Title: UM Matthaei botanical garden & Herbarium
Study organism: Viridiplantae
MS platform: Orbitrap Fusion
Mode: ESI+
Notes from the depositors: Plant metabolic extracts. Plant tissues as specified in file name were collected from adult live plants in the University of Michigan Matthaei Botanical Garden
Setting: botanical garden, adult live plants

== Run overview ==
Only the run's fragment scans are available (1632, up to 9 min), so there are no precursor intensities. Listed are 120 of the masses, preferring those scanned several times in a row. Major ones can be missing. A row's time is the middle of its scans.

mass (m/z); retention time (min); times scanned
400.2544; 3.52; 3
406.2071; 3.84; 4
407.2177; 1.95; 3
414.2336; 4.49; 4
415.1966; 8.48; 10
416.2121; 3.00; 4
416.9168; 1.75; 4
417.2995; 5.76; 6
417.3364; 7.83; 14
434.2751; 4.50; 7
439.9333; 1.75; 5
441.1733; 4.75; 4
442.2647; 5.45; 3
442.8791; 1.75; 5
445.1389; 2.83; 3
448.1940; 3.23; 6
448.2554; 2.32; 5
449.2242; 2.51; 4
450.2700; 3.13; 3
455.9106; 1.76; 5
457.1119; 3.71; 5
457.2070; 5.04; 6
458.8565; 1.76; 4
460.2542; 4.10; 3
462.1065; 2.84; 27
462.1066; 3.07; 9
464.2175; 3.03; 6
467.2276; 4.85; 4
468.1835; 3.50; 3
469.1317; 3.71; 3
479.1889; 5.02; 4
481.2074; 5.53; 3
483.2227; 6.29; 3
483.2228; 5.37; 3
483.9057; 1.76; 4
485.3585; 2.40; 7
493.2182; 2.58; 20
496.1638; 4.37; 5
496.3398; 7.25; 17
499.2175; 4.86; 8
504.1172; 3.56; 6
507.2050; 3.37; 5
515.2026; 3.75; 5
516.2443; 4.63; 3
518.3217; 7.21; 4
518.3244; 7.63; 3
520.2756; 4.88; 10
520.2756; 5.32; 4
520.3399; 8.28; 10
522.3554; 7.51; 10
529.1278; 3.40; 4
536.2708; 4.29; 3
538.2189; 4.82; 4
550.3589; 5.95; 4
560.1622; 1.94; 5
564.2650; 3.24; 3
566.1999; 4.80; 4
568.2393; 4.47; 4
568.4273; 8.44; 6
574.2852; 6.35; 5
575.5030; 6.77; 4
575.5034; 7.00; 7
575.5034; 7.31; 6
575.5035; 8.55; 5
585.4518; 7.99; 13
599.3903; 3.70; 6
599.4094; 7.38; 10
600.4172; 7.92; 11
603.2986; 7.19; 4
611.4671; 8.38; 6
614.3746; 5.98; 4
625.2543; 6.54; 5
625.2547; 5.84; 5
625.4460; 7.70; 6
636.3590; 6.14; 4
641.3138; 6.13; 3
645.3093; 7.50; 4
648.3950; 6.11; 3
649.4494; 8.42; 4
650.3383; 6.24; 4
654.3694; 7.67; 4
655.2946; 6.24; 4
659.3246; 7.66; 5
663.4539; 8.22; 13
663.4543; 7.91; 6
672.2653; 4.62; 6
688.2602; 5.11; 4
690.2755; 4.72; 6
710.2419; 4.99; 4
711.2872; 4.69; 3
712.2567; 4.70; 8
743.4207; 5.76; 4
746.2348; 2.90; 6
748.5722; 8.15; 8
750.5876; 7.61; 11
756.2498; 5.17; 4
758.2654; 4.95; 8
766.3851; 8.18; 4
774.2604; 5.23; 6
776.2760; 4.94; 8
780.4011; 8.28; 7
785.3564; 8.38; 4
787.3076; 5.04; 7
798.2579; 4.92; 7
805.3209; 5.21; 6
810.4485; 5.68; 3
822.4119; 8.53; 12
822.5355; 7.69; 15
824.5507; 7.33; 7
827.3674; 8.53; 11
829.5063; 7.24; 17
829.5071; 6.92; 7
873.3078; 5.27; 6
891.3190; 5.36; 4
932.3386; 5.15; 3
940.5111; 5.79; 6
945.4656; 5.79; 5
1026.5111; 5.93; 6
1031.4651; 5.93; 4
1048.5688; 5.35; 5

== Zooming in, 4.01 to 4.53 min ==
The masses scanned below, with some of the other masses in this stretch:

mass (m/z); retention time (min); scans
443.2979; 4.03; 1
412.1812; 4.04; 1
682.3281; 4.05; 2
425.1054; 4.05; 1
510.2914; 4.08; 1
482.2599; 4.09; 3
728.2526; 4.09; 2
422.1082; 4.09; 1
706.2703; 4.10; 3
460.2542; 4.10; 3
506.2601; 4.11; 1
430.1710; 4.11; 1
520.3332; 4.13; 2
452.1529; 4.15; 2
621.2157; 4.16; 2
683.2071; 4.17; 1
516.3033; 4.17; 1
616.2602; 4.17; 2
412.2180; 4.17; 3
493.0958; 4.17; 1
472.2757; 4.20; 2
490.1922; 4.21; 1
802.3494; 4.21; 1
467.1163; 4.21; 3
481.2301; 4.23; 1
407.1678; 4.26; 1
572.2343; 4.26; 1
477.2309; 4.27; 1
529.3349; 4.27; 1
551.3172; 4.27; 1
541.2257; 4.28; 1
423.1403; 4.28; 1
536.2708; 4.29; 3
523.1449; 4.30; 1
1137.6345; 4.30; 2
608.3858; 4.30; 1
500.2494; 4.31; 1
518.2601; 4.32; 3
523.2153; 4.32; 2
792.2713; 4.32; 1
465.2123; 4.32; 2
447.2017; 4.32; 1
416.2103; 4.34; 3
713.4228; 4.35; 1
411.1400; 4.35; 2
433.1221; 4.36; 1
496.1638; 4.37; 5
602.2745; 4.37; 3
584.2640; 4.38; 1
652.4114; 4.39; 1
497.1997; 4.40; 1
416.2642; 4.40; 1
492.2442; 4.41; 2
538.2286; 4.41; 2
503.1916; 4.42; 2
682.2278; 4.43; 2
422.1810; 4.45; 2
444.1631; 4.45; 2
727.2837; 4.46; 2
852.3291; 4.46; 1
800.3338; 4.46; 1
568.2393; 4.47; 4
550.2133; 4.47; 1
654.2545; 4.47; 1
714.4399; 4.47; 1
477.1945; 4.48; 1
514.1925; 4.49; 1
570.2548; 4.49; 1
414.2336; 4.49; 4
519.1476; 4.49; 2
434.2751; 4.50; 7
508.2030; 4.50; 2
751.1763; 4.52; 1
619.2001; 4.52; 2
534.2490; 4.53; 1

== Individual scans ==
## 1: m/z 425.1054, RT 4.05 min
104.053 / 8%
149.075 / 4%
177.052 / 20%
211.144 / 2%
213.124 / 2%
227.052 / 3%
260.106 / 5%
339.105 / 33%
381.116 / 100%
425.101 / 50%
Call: Mass differences fit CO2 to 381.116, C3H2O3 to 339.105. No formula scored well. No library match.

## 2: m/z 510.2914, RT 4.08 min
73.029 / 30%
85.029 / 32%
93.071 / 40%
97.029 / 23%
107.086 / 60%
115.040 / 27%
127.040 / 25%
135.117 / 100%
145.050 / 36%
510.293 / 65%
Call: The ion is C23H44NO11+. Class: Fatty Acyls. This scan alone may not settle the call.
Peak assignments:
  510.293 C23H44NO11+ precursor
  145.050 C6H9O4+
  135.117 C10H15+
  127.040 C6H7O3+
  115.040 C5H7O3+
  107.086 C8H11+
  97.029 C5H5O2+
  93.071 C7H9+
  85.029 C4H5O2+
  73.029 C3H5O2+

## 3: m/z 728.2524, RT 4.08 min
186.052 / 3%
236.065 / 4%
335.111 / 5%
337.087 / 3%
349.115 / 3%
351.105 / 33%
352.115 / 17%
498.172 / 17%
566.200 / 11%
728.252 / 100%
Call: Ion formula probably C34H43NNaO15+. This ion alone may not settle the call.
Peak assignments:
  728.252 C34H43NNaO15+ precursor
  566.200 C28H33NNaO10+
  352.115 C18H19NNaO5+
  351.105 C15H20NaO8+
  337.087 C23H13O3+
  335.111 C15H20NaO7+
  236.065 C10H13NaO5+•
  186.052 C9H9NNaO2+

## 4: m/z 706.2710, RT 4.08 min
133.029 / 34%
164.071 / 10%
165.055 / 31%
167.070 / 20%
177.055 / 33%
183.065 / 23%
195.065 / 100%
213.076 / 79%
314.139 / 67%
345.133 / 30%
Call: Ion formula probably C34H44NO15+.
Peak assignments:
  345.133 C19H21O6+
  314.139 C18H20NO4+
  213.076 C10H13O5+
  195.065 C10H11O4+
  183.065 C9H11O4+
  177.055 C10H9O3+
  167.070 C9H11O3+
  165.055 C9H9O3+
  164.071 C9H10NO2+
  133.029 C8H5O2+

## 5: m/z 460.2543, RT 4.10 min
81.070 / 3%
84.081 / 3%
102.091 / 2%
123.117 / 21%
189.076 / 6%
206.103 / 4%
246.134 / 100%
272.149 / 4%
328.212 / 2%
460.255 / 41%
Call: Ion formula probably C22H38NO9+. This scan alone may not settle the call.
Peak assignments:
  460.255 C22H38NO9+ precursor
  246.134 C11H20NO5+
  189.076 C8H13O5+
  123.117 C9H15+

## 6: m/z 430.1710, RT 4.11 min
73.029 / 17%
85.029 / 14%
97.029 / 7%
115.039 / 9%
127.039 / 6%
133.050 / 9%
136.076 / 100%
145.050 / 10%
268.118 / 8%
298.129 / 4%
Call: C19H28NO10+; most likely C19H27NO10 as [M+H]+. No structure assigned.
Peak assignments:
  298.129 C14H20NO6+
  268.118 C13H18NO5+
  145.050 C6H9O4+
  136.076 C8H10NO+
  133.050 C5H9O4+
  127.039 C6H7O3+
  115.039 C5H7O3+
  97.029 C5H5O2+
  85.029 C4H5O2+
  73.029 C3H5O2+

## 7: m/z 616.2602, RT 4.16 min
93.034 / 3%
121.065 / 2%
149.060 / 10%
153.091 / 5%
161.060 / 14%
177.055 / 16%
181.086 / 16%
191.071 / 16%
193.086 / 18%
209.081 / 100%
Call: Tentatively COc1cc(C=CCO)cc(OC)c1OC(CO)C(O)c1cc(OC)c(OC2OC(CO)C(O)C(O)C2O)c(OC)c1 or a related isomer (C28H38O14, [M+NH4]+).
Peak assignments:
  209.081 C11H13O4+
  193.086 C11H13O3+
  191.071 C11H11O3+
  181.086 C10H13O3+
  177.055 C10H9O3+
  161.060 C10H9O2+
  153.091 C9H13O2+
  149.060 C9H9O2+
Possible structures for C28H38O14 [M+NH4]+ (probability):
  COc1cc(C=CCO)cc(OC)c1OC(CO)C(O)c1cc(OC)c(OC2OC(CO)C(O)C(O)C2O)c(OC)c1: 11%
  COc1cc(C(O)C(COC2OC(CO)C(O)C(O)C2O)Oc2c(OC)cc(C=CCO)cc2OC)cc(OC)c1O: 9%
  COc1cc(C(O)C(CO)Oc2c(OC)cc(C=CCOC3OC(CO)C(O)C(O)C3O)cc2OC)cc(OC)c1O: 4%
  COc1cc(C(O)C(COC2C(O)OC(CO)C(O)C2O)Oc2c(OC)cc(C=CCO)cc2OC)cc(OC)c1O: 3%
  something else: 73%

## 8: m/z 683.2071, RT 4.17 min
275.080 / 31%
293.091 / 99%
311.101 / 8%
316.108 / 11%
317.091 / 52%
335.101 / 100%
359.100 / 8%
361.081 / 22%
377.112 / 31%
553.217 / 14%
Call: Ion formula probably C29H38NaO17+. The selected precursor is its M+2 isotope peak.

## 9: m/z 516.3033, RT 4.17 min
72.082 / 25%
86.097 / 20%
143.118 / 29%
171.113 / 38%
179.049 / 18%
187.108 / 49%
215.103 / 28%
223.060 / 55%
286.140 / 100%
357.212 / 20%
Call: Low-mass fragments fit 171.113 C8H15N2O2+, 143.118 C7H15N2O+. No formula scored well. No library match.

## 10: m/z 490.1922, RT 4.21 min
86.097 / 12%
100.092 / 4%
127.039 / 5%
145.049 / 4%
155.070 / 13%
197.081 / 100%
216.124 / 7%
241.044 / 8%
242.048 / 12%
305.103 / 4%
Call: Ion formula probably C21H32NO12+.
Peak assignments:
  216.124 C10H18NO4+
  197.081 C10H13O4+
  155.070 C8H11O3+
  127.039 C6H7O3+
  86.097 C5H12N+

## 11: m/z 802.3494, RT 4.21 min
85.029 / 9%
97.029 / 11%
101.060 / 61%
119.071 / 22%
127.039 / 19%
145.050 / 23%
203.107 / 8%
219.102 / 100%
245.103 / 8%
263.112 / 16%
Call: Ion formula probably C37H56NO18+.
Peak assignments:
  219.102 C13H15O3+
  203.107 C13H15O2+
  145.050 C6H9O4+
  127.039 C6H7O3+
  119.071 C5H11O3+
  101.060 C5H9O2+
  97.029 C5H5O2+
  85.029 C4H5O2+

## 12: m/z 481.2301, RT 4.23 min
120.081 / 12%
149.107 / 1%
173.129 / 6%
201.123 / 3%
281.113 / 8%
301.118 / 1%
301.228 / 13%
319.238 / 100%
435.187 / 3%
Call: C22H33N4O8+; most likely C22H32N4O8 as [M+H]+. No structure assigned. This scan alone may not settle the call.
Peak assignments:
  319.238 C19H31N2O2+
  301.228 C19H29N2O+
  281.113 C13H17N2O5+
  173.129 C8H17N2O2+
  120.081 C8H10N+
Possible structures for C22H32N4O8 [M+H]+ (probability):
  CC(C)CC(NC(=O)C(N)CO)C(=O)NC(Cc1ccccc1)C(=O)NC(CC(=O)O)C(=O)O (in silico): 11%
  CCC(C)C(NC(=O)C(N)CO)C(=O)NC(Cc1ccccc1)C(=O)NC(CC(=O)O)C(=O)O (in silico): 4%
  something else: 85%

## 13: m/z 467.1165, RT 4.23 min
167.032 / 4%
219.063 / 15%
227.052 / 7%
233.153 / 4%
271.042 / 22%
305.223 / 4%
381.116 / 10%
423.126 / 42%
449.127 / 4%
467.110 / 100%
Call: Mass differences fit CO2 to 423.126, C3H2O3 to 381.116. Tentative formulas, best first: C19H24NaO12+, score 0.32. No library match.

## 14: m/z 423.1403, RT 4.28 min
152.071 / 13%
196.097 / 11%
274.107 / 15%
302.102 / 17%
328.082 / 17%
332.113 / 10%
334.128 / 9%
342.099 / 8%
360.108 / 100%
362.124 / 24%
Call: Ion formula probably C19H23N2O9+.
Peak assignments:
  362.124 C18H20NO7+ (loss of CH3NO2)
  360.108 C18H18NO7+ (loss of CH5NO2)
  342.099 C18H16NO6+
  334.128 C17H20NO6+ (loss of C2H3NO3)
  332.113 C17H18NO6+ (loss of C2H5NO3)
  328.082 C17H14NO6+
  302.102 C16H16NO5+
  274.107 C15H16NO4+
  196.097 C10H14NO3+
  152.071 C8H10NO2+

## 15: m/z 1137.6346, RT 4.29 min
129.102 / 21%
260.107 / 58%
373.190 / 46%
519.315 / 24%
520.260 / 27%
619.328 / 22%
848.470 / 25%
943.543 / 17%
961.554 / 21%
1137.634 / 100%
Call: Tentatively CCC(C)C(NC(=O)C(CCC(N)=O)NC(=O)C(N)CCSC)C(=O)NC(Cc1ccccc1)C(=O)NC(C(=O)NC(CCCCN)C(=O)NC(C(=O)NC(CC(C)C)C(=O)NC(C(=O)NCC(=O)O)C(C)O)C(C)O)C(C)C or a related isomer (C52H88N12O14S, [M+H]+).
Peak assignments:
  1137.634 C52H89N12O14S+ precursor
  129.102 C6H13N2O+

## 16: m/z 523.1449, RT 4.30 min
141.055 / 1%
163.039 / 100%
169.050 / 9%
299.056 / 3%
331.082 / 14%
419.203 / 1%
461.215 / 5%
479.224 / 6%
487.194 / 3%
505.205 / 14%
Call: Ion formula probably C24H27O13+.
Peak assignments:
  331.082 C17H15O7+
  169.050 C8H9O4+
  163.039 C9H7O3+

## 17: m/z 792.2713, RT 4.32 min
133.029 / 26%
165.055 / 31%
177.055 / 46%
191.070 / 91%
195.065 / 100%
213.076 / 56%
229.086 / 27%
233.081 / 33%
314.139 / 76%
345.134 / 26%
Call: Ion formula probably C37H46NO18+.
Peak assignments:
  345.134 C19H21O6+
  314.139 C18H20NO4+
  233.081 C13H13O4+
  229.086 C14H13O3+
  213.076 C10H13O5+
  195.065 C10H11O4+
  191.070 C11H11O3+
  177.055 C10H9O3+
  165.055 C9H9O3+
  133.029 C8H5O2+

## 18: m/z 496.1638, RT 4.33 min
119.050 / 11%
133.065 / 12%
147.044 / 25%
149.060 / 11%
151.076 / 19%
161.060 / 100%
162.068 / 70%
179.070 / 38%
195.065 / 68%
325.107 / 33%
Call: Tentative formulas, best first: C23H30NO9S+, score 0.79. If C23H30NO9S+: assigned ions: 325.107 C19H17O5+, 195.065 C10H11O4+, 179.070 C10H11O3+, 161.060 C10H9O2+, 151.076 C9H11O2+, 149.060 C9H9O2+, 147.044 C9H7O2+, 133.065 C9H9O+, 119.050 C8H7O+. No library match.

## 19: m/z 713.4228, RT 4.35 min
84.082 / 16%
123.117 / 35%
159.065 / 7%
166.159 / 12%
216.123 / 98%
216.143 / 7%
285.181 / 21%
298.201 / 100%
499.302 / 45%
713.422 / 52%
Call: Low-mass fragments fit 166.159 C11H20N+, 159.065 C7H11O4+, 123.117 C9H15+. No formula scored well. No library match.

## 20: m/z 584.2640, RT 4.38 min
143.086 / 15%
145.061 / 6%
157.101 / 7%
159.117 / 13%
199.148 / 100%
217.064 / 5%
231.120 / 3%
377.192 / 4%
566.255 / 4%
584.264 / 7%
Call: Ion formula probably C27H42N3O9S+.
Peak assignments:
  584.264 C27H42N3O9S+ precursor
  566.255 C27H40N3O8S+ (loss of H2O)
  377.192 C16H29N2O8+
  199.148 C15H19+
  159.117 C12H15+
  157.101 C12H13+
  145.061 C5H9N2O3+
  143.086 C11H11+

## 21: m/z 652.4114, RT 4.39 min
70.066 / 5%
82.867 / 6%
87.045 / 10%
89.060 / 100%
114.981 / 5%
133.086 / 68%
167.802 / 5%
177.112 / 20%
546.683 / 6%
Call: Likely HO-PEG14-OH, OCCOCCOCCOCCOCCOCCOCCOCCOCCOCCOCCOCCOCCOCCO (C28H58O15, [M+NH4]+). Class: Organooxygen compounds.
Peak assignments:
  177.112 C8H17O4+ (*CCOCCOCCOCCO)
  133.086 C6H13O3+ (*CCOCCOCCO)
  89.060 C4H9O2+ (*CCOCCO)
  87.045 C4H7O2+
Possible structures for C28H58O15 [M+NH4]+ (probability):
  HO-PEG14-OH, OCCOCCOCCOCCOCCOCCOCCOCCOCCOCCOCCOCCOCCOCCO: 85%
  something else: 15%

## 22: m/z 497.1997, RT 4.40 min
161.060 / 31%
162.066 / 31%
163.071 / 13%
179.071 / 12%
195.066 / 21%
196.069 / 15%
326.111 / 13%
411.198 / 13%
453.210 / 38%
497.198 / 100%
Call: C22H34NaO11+; most likely C22H34O11 as [M+Na]+. No structure assigned. This scan alone may not settle the call.
Peak assignments:
  497.198 C22H34NaO11+ precursor
  453.210 C21H34NaO9+ (loss of CO2)
  411.198 C19H32NaO8+ (loss of C3H2O3)
  195.066 C10H11O4+
  179.071 C10H11O3+
  161.060 C10H9O2+

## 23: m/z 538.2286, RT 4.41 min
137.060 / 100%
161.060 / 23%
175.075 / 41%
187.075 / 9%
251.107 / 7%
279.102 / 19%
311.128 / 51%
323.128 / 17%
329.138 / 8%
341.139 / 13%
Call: Tentatively COc1cc(C2Oc3c(OC)cc(C=CCO)cc3C2COC2OC(CO)C(O)C(O)C2O)ccc1O or a related isomer (C26H32O11, [M+NH4]+). Class: 2-arylbenzofuran flavonoids.
Peak assignments:
  341.139 C20H21O5+
  329.138 C19H21O5+
  311.128 C19H19O4+
  279.102 C18H15O3+
  251.107 C17H15O2+
  187.075 C12H11O2+
  175.075 C11H11O2+
  161.060 C10H9O2+
  137.060 C8H9O2+

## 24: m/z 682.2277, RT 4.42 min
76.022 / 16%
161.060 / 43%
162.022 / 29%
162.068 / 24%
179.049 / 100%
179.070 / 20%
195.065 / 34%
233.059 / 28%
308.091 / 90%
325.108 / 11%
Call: The ion is C30H40N3O13S+. Class: Carboxylic acids and derivatives.
Peak assignments:
  195.065 C10H11O4+
  179.070 C10H11O3+
  162.068 C10H10O2+•
  162.022 C5H8NO3S+
  161.060 C10H9O2+
  76.022 C2H6NS+

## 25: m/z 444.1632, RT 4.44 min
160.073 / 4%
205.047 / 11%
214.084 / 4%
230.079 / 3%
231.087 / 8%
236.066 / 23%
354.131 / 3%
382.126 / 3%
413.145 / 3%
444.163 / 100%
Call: C21H27NNaO8+; most likely C21H27NO8 as [M+Na]+. No structure assigned. This ion alone may not settle the call.
Peak assignments:
  444.163 C21H27NNaO8+ precursor
  413.145 C20H24NNaO7+•
  382.126 C19H21NNaO6+ (loss of C2H6O2)
  354.131 C18H21NNaO5+ (loss of C3H6O3)
  236.066 C10H13NaO5+•
  231.087 C10H15O6+
  230.079 C11H13NNaO3+
  214.084 C11H13NNaO2+
  205.047 C9H10NaO4+
  160.073 C8H11NNaO+

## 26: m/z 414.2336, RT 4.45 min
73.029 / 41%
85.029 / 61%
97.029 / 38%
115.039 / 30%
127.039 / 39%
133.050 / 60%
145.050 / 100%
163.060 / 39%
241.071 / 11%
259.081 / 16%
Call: Tentatively hexyl 6-O-pentopyranosylhexopyranoside, CCCCCCOC1OC(COC2OCC(O)C(O)C2O)C(O)C(O)C1O or a related isomer (C17H32O10, [M+NH4]+). Class: Fatty Acyls.
Peak assignments:
  163.060 C6H11O5+
  145.050 C6H9O4+
  133.050 C5H9O4+
  127.039 C6H7O3+
  115.039 C5H7O3+
  97.029 C5H5O2+
  85.029 C4H5O2+
  73.029 C3H5O2+
Possible structures for C17H32O10 [M+NH4]+ (probability):
  hexyl 6-O-pentopyranosylhexopyranoside, CCCCCCOC1OC(COC2OCC(O)C(O)C2O)C(O)C(O)C1O: 42%
  1-Hexanol arabinosylglucoside, CCCCCCOC1OC(COC2OC(CO)C(O)C2O)C(O)C(O)C1O: 9%
  something else: 49%

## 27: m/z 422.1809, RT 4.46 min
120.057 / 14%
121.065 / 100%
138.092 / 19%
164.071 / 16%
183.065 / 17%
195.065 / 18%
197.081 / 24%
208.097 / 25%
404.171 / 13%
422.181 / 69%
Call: Elutes with scan 25, and together they fit one molecule, C21H27NO8, as [M+Na]+ there and [M+H]+ here. The ion is then C21H28NO8+.
Peak assignments:
  422.181 C21H28NO8+ precursor
  404.171 C21H26NO7+ (loss of H2O)
  208.097 C11H14NO3+
  197.081 C10H13O4+
  195.065 C10H11O4+
  183.065 C9H11O4+
  164.071 C9H10NO2+
  138.092 C8H12NO+
  121.065 C8H9O+
  120.057 C8H8O+•

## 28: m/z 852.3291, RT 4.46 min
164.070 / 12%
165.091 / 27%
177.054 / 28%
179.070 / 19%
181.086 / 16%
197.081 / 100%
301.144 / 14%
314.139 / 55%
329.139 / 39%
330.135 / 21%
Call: The ion is C40H54NO19+. Class: Tannins. This scan alone may not settle the call.
Peak assignments:
  330.135 C18H20NO5+
  329.139 C19H21O5+
  314.139 C18H20NO4+
  301.144 C18H21O4+
  197.081 C10H13O4+
  181.086 C10H13O3+
  179.070 C10H11O3+
  177.054 C10H9O3+
  165.091 C10H13O2+
  164.070 C9H10NO2+

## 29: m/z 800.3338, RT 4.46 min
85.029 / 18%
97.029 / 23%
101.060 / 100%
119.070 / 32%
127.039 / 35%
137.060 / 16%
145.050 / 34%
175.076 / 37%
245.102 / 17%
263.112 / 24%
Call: C37H54NO18+; most likely C37H50O18 as [M+NH4]+. No structure assigned. Class: Lignan glycosides.
Peak assignments:
  245.102 C11H17O6+
  175.076 C11H11O2+
  145.050 C6H9O4+
  137.060 C8H9O2+
  127.039 C6H7O3+
  119.070 C5H11O3+
  101.060 C5H9O2+
  97.029 C5H5O2+
  85.029 C4H5O2+

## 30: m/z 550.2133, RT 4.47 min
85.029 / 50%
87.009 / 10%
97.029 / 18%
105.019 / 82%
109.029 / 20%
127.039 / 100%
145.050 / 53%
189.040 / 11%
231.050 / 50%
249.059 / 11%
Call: C23H36NO14+; most likely C23H32O14 as [M+NH4]+. No structure assigned. Class: Organooxygen compounds.
Peak assignments:
  231.050 C9H11O7+
  189.040 C7H9O6+
  145.050 C6H9O4+
  127.039 C6H7O3+
  109.029 C6H5O2+
  105.019 C3H5O4+
  97.029 C5H5O2+
  87.009 C3H3O3+
  85.029 C4H5O2+

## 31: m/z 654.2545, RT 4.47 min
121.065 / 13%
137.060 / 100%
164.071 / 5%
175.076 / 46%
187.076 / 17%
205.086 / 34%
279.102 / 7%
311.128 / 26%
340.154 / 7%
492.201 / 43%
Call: Ion formula probably C34H40NO12+.
Peak assignments:
  492.201 C28H30NO7+
  340.154 C20H22NO4+
  311.128 C19H19O4+
  279.102 C18H15O3+
  205.086 C12H13O3+
  187.076 C12H11O2+
  175.076 C11H11O2+
  164.071 C9H10NO2+
  137.060 C8H9O2+
  121.065 C8H9O+

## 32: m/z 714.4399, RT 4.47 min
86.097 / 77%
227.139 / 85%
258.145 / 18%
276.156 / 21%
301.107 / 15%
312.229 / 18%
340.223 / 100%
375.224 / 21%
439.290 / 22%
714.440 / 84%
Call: Low-mass fragments fit 86.097 C5H12N+. No formula scored well. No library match.

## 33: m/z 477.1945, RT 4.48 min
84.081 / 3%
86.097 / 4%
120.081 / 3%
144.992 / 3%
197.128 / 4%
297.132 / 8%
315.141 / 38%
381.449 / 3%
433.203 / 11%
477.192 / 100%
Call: Mass differences fit C6H10O5 to 315.141, C6H12O6 to 297.132. Low-mass fragments fit 120.081 C8H10N+, 86.097 C5H12N+, 84.081 C5H10N+. No formula scored well. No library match.

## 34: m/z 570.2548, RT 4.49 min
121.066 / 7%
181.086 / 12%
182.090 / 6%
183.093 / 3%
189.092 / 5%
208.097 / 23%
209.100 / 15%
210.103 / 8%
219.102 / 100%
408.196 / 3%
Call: Ion formula probably C27H40NO12+.
Peak assignments:
  219.102 C13H15O3+
  208.097 C11H14NO3+
  189.092 C12H13O2+
  181.086 C10H13O3+
  121.066 C8H9O+

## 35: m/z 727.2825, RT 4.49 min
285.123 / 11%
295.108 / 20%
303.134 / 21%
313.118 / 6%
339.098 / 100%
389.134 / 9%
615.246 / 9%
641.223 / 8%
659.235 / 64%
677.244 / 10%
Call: C34H38F3N8O7+ fits the precursor's mass; [M+H]+ of C34H37F3N8O7. Structure not assigned.
Peak assignments:
  677.244 C33H32F3N8O5+
  659.235 C33H30F3N8O4+

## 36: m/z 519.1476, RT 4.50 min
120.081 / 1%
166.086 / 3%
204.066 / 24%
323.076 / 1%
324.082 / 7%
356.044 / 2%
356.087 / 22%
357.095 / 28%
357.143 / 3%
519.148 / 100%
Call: Ion formula probably C23H28NaO12+.
Peak assignments:
  519.148 C23H28NaO12+ precursor
  357.095 C17H18NaO7+
  356.087 C17H17NaO7+•
  324.082 C13H17NaO8+•

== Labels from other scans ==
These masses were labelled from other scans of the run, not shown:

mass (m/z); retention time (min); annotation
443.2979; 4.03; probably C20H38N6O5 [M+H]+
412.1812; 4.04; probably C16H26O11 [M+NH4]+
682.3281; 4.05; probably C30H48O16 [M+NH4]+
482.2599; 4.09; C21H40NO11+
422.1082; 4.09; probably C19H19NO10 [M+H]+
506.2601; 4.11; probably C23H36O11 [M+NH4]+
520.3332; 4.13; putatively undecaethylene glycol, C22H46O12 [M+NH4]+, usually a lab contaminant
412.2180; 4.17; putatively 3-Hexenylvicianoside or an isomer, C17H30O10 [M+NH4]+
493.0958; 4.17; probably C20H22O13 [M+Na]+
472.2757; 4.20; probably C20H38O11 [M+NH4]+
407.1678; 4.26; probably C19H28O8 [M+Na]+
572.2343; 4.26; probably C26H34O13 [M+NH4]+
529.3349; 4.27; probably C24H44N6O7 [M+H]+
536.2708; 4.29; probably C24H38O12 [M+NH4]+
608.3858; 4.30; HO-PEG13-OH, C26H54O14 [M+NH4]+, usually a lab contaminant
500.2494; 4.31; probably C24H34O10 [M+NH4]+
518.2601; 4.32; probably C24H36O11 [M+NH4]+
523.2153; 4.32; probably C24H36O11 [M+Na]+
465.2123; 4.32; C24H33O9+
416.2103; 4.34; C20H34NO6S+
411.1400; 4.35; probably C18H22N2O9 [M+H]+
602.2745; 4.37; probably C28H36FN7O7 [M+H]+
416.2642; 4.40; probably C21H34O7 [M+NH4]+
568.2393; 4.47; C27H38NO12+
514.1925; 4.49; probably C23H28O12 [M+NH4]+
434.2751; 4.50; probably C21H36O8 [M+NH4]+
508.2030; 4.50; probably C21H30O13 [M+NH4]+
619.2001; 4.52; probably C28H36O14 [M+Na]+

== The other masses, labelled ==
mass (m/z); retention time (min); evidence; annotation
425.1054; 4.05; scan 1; no label
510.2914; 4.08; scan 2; probably C23H44NO11+
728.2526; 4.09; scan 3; tentatively C34H43NNaO15+
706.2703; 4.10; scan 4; tentatively C34H44NO15+
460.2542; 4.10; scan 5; tentatively C22H38NO9+
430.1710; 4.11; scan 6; probably C19H27NO10 [M+H]+
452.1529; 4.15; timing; probably [M+Na]+ of the molecule that gives 430.1710 (C19H27NO10)
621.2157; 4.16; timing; probably [M+Na]+ of the molecule that gives 616.2602 (C28H38O14)
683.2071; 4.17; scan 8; perhaps an isotope peak of C29H38NaO17+
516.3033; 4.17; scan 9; no label
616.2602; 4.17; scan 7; tentatively COc1cc(C=CCO)cc(OC)c1OC(CO)C(O)c1cc(OC)c(OC2OC(CO)C(O)C(O)C2O)c(OC)c1 or an isomer, C28H38O14 [M+NH4]+
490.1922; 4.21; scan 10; tentatively C21H32NO12+
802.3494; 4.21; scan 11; tentatively C37H56NO18+
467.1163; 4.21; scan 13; no label
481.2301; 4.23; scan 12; probably C22H32N4O8 [M+H]+
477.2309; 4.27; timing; probably [M+Na]+ of the molecule that gives 472.2757 (C20H38O11)
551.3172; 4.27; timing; probably [M+Na]+ of the molecule that gives 529.3349 (C24H44N6O7)
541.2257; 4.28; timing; probably [M+Na]+ of the molecule that gives 536.2708 (C24H38O12)
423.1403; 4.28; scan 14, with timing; tentatively C19H23N2O9+, though it may just be [M+K]+ of the molecule that gives 407.1678 (C19H28O8)
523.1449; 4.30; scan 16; tentatively C24H27O13+
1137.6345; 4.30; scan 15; tentatively CCC(C)C(NC(=O)C(CCC(N)=O)NC(=O)C(N)CCSC)C(=O)NC(Cc1ccccc1)C(=O)NC(C(=O)NC(CCCCN)C(=O)NC(C(=O)NC(CC(C)C)C(=O)NC(C(=O)NCC(=O)O)C(C)O)C(C)O)C(C)C or an isomer, C52H88N12O14S [M+H]+
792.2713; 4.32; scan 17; tentatively C37H46NO18+
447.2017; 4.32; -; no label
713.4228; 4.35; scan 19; no label
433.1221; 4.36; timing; probably [M+Na]+ of the molecule that gives 411.1400 (C18H22N2O9)
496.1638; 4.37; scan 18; no label
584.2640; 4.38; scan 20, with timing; tentatively C27H42N3O9S+, though it may just be [M+H-H2O]+ of the molecule that gives 602.2745 (C28H36FN7O7)
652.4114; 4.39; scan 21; likely HO-PEG14-OH, C28H58O15 [M+NH4]+, usually a lab contaminant
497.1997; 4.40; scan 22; probably C22H34O11 [M+Na]+
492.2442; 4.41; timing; probably [M+NH4]+ of the molecule that gives 497.1997 (C22H34O11)
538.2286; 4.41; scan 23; tentatively COc1cc(C2Oc3c(OC)cc(C=CCO)cc3C2COC2OC(CO)C(O)C(O)C2O)ccc1O or an isomer, C26H32O11 [M+NH4]+
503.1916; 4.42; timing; probably [M+H-H2O]+ of the molecule that gives 538.2286 (C26H32O11)
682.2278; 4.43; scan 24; C30H40N3O13S+
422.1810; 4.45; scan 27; probably C21H27NO8 [M+H]+
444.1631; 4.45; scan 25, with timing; probably [M+Na]+ of the molecule that gives 422.1810 (C21H27NO8)
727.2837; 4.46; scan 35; probably C34H37F3N8O7 [M+H]+
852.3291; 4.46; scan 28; probably C40H54NO19+
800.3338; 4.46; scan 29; probably C37H50O18 [M+NH4]+
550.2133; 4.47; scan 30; probably C23H32O14 [M+NH4]+
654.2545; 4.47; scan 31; tentatively C34H40NO12+
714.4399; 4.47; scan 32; no label
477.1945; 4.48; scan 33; no label
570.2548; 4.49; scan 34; tentatively C27H40NO12+
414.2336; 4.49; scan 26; tentatively hexyl 6-O-pentopyranosylhexopyranoside or an isomer, C17H32O10 [M+NH4]+
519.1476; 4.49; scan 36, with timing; probably [M+Na]+ of the molecule that gives 514.1925 (C23H28O12)
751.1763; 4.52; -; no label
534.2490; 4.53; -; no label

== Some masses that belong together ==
- At 4.11 min, 2 masses probably come from one molecule, C19H27NO10: 430.1710 [M+H]+ and 452.1529 [M+Na]+.
- At 4.17 min, 2 masses probably come from one molecule, tentatively COc1cc(C=CCO)cc(OC)c1OC(CO)C(O)c1cc(OC)c(OC2OC(CO)C(O)C(O)C2O)c(OC)c1 or an isomer (C28H38O14): 616.2602 [M+NH4]+ and 621.2157 [M+Na]+.
- At 4.20 min, 2 masses probably come from one molecule, C20H38O11: 472.2757 [M+NH4]+ and 477.2309 [M+Na]+.
- At 4.27 min, 2 masses probably come from one molecule, C24H44N6O7: 529.3349 [M+H]+ and 551.3172 [M+Na]+.
- At 4.29 min, 2 masses probably come from one molecule, C24H38O12: 536.2708 [M+NH4]+ and 541.2257 [M+Na]+.
- At 4.35 min, 2 masses probably come from one molecule, C18H22N2O9: 411.1400 [M+H]+ and 433.1221 [M+Na]+.
- At 4.40 min, 2 masses probably come from one molecule, C22H34O11: 497.1997 [M+Na]+ and 492.2442 [M+NH4]+.
- At 4.41 min, 2 masses probably come from one molecule, tentatively COc1cc(C2Oc3c(OC)cc(C=CCO)cc3C2COC2OC(CO)C(O)C(O)C2O)ccc1O or an isomer (C26H32O11): 538.2286 [M+NH4]+ and 503.1916 [M+H-H2O]+.
- At 4.45 min, 2 masses probably come from one molecule, C21H27NO8: 422.1810 [M+H]+ and 444.1631 [M+Na]+.
- At 4.49 min, 2 masses probably come from one molecule, C23H28O12: 514.1925 [M+NH4]+ and 519.1476 [M+Na]+.